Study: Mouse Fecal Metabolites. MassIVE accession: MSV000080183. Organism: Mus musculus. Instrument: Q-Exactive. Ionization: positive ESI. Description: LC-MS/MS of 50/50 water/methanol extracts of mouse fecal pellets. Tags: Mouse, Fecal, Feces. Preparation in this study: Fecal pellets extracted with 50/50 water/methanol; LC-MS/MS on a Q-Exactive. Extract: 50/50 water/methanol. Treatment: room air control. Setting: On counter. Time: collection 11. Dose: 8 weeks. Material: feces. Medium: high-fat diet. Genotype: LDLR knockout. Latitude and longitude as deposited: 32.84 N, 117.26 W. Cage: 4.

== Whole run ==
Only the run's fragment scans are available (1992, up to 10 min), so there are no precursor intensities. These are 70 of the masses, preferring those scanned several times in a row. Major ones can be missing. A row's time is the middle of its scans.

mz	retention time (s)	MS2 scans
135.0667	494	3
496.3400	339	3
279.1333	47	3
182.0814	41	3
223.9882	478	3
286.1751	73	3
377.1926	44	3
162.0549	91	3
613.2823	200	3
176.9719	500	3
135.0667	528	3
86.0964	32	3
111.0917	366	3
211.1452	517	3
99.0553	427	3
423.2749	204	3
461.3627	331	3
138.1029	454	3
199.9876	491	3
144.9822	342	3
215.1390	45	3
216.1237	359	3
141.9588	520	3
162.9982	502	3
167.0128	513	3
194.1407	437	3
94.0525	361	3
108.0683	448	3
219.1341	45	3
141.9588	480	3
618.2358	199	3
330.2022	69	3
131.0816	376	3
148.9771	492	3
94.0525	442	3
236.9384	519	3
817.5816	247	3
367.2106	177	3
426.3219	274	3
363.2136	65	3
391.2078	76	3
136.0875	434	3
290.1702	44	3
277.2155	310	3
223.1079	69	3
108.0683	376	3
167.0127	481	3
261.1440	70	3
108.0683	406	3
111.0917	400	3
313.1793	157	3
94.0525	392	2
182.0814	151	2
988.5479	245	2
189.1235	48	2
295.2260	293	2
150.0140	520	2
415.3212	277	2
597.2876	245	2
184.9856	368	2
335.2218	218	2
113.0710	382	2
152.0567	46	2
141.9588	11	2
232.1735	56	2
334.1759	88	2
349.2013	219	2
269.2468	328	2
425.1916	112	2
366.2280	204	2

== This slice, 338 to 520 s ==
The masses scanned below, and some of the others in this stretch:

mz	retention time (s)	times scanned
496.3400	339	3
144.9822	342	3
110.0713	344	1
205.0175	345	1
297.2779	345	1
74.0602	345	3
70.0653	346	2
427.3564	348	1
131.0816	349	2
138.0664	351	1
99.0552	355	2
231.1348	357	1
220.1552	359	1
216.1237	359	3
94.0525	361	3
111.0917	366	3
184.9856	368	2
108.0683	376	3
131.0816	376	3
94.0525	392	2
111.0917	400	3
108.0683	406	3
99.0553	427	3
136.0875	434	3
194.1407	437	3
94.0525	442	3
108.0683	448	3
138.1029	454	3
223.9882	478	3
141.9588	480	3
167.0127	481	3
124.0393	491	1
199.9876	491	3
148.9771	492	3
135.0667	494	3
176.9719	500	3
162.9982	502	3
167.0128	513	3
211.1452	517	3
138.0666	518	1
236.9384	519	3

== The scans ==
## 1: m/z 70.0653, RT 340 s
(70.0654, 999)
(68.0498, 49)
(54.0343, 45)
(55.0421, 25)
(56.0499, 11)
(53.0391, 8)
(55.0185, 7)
Likely formula C4H7N ([M+H]+, ion C4H8N+). Estimated probability 0.99.
Annotated peaks: 70.0654 = C4H8N+ (precursor) | 56.0499 = C3H6N+ | 54.0343 = C3H4N+ | 53.0391 = C4H5+
Ranked candidates for C4H7N [M+H]+: 1-Pyrroline, C1=NCCC1 0.15 | 2-methylcyclopropan-1-imine, CC1CC1=N 0.04 | not listed 0.81

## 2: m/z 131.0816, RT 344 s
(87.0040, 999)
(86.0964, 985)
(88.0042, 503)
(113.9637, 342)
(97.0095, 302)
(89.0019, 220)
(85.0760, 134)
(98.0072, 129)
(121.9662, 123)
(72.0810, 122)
Ion formula probably C5H11N2O2+. Another ion of the same compound would help confirm this. Some main peaks are unassigned, so the spectrum may be mixed.

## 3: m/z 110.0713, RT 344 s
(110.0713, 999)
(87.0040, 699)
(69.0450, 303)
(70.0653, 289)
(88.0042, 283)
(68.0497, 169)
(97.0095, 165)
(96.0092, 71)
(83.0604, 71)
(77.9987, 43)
Ion formula C5H8N3+; adduct and structure open. This scan alone may not settle the call.

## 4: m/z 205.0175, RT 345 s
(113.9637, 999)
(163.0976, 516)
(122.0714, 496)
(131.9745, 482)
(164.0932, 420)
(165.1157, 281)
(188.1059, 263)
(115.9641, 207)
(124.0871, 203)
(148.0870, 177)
Likely iron adduct ion: FeC7H9N4+. This scan alone may not settle the call. Estimated probability 0.75.

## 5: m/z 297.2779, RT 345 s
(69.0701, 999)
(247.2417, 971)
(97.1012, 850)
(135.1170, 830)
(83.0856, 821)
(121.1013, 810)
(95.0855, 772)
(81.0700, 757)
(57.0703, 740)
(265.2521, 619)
Tentatively the lipid FA 18:1 methyl ester (C19H36O2, [M+H]+). Estimated probability 0.65.
Annotated peaks: 265.2521 = C18H33O+ | 247.2417 = C18H31+ | 135.1170 = C10H15+ | 121.1013 = C9H13+ | 97.1012 = C7H13+ | 95.0855 = C7H11+ | 83.0856 = C6H11+ | 81.0700 = C6H9+ | 69.0701 = C5H9+ | 57.0703 = C4H9+

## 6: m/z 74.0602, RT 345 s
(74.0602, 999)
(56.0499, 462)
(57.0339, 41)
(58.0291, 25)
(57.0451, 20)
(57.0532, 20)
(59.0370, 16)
Likely formula C3H7NO ([M+H]+, ion C3H8NO+). Estimated probability 0.96.
Annotated peaks: 74.0602 = C3H8NO+ (precursor) | 58.0291 = C2H4NO+ | 57.0339 = C3H5O+ | 56.0499 = C3H6N+
Ranked candidates for C3H7NO [M+H]+: Aminoacetone, CC(=O)CN 0.42 | Acetone oxime, CC(C)=NO 0.06 | N-Methylacetamide, CNC(C)=O 0.03 | 3-Aminopropanal, NCCC=O 0.03 | not listed 0.46

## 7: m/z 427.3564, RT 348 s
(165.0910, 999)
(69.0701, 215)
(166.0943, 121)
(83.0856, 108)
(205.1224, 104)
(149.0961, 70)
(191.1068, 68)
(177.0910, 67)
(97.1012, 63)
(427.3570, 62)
Likely formula C29H46O2 ([M+H]+, ion C29H47O2+). Estimated probability 0.84. Class: Prenol lipids.
Annotated peaks: 427.3570 = C29H47O2+ (precursor) | 205.1224 = C13H17O2+ | 191.1068 = C12H15O2+ | 177.0910 = C11H13O2+ | 165.0910 = C10H13O2+ | 149.0961 = C10H13O+ | 97.1012 = C7H13+ | 83.0856 = C6H11+ | 69.0701 = C5H9+
Ranked candidates for C29H46O2 [M+H]+: CC(C)=CCCC(C)=CCCC(C)CCCC1(C)CCc2c(C)c(O)c(C)c(C)c2O1 0.49 | not listed 0.51

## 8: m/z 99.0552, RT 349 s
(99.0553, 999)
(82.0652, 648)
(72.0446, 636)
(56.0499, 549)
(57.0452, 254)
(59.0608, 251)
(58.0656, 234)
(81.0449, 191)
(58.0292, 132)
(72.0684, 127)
Likely formula C4H6N2O ([M+H]+, ion C4H7N2O+). Estimated probability 0.90.
Annotated peaks: 99.0553 = C4H7N2O+ (precursor) | 81.0449 = C4H5N2+ | 72.0446 = C3H6NO+ | 58.0292 = C2H4NO+ | 57.0452 = C2H5N2+ | 56.0499 = C3H6N+

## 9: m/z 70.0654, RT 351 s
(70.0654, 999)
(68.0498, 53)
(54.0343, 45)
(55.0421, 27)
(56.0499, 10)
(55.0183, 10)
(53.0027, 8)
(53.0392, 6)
Likely formula C4H7N ([M+H]+, ion C4H8N+). Estimated probability 0.99.
Annotated peaks: 70.0654 = C4H8N+ (precursor) | 56.0499 = C3H6N+ | 54.0343 = C3H4N+ | 53.0392 = C4H5+
Ranked candidates for C4H7N [M+H]+: 1-Pyrroline, C1=NCCC1 0.15 | 2-methylcyclopropan-1-imine, CC1CC1=N 0.04 | not listed 0.81

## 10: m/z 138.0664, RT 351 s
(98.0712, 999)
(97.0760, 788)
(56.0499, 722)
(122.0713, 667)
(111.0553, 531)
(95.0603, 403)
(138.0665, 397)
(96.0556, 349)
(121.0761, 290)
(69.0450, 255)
Ion formula probably C6H8N3O+. Estimated probability 0.74.
Annotated peaks: 138.0665 = C6H8N3O+ (precursor) | 111.0553 = C5H7N2O+ | 96.0556 = C4H6N3+ | 95.0603 = C5H7N2+ | 69.0450 = C3H5N2+ | 56.0499 = C3H6N+

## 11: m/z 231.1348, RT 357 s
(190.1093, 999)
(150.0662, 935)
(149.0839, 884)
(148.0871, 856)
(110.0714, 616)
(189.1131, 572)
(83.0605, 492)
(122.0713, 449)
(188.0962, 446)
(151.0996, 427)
By mass alone: 83.0605 C4H7N2+.

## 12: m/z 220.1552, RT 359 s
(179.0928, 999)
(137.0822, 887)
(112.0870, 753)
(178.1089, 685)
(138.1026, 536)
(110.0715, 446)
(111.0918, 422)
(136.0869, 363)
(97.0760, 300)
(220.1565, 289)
Ion formula probably C11H18N5+. Estimated probability 0.52.
Annotated peaks: 220.1565 = C11H18N5+ (precursor) | 178.1089 = C8H12N5+ | 138.1026 = C7H12N3+ | 137.0822 = C6H9N4+ | 136.0869 = C7H10N3+ | 112.0870 = C5H10N3+ | 111.0918 = C6H11N2+ | 110.0715 = C5H8N3+ | 97.0760 = C5H9N2+

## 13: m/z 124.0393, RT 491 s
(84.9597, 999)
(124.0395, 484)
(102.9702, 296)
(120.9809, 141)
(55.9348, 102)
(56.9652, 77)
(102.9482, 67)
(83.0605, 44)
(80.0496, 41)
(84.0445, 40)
Ion formula probably C6H6NO2+. The call may need more than this one scan. Some main peaks are unassigned, so the spectrum may be mixed.

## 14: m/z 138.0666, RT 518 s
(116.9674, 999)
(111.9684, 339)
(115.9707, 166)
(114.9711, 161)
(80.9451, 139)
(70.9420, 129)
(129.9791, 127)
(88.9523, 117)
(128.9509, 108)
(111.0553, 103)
Ion formula probably C6H8N3O+. The call may need more than this one scan. Some main peaks are unassigned, so the spectrum may be mixed.

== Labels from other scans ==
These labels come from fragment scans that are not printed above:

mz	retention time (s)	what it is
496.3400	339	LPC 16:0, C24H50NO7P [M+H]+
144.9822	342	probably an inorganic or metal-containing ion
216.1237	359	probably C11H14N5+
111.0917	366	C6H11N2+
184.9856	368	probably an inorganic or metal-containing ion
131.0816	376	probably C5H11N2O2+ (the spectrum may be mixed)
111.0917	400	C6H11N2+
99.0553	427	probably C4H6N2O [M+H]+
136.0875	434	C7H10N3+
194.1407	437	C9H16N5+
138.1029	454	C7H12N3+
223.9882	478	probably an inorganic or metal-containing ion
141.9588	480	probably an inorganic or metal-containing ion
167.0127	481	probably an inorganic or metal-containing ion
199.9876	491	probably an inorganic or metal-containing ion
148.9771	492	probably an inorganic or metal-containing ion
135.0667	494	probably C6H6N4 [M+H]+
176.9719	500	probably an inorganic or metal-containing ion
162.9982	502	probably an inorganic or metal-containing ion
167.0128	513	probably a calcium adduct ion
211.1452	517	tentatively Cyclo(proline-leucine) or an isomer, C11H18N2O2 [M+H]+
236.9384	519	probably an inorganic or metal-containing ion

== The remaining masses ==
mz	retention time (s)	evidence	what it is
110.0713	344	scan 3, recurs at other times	probably C5H8N3+ (perhaps background, or a peak's tail)
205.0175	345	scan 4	probably an iron adduct ion
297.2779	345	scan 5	tentatively FA 18:1 methyl ester, C19H36O2 [M+H]+
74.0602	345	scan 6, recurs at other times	probably C3H7NO [M+H]+ (perhaps background, or a peak's tail)
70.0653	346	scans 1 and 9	probably C4H7N [M+H]+
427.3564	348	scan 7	probably C29H46O2 [M+H]+
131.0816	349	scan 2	tentatively C5H11N2O2+ (the spectrum may be mixed)
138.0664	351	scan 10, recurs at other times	tentatively C6H8N3O+ (perhaps background, or a peak's tail)
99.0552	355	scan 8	probably C4H6N2O [M+H]+
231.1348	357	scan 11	not assigned
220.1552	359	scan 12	tentatively C11H18N5+
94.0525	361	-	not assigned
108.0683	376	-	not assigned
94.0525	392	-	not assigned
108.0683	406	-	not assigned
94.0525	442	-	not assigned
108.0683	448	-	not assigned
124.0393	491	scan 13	tentatively C6H6NO2+ (the spectrum may be mixed)
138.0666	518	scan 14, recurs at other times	tentatively C6H8N3O+ (the spectrum may be mixed) (perhaps background, or a peak's tail)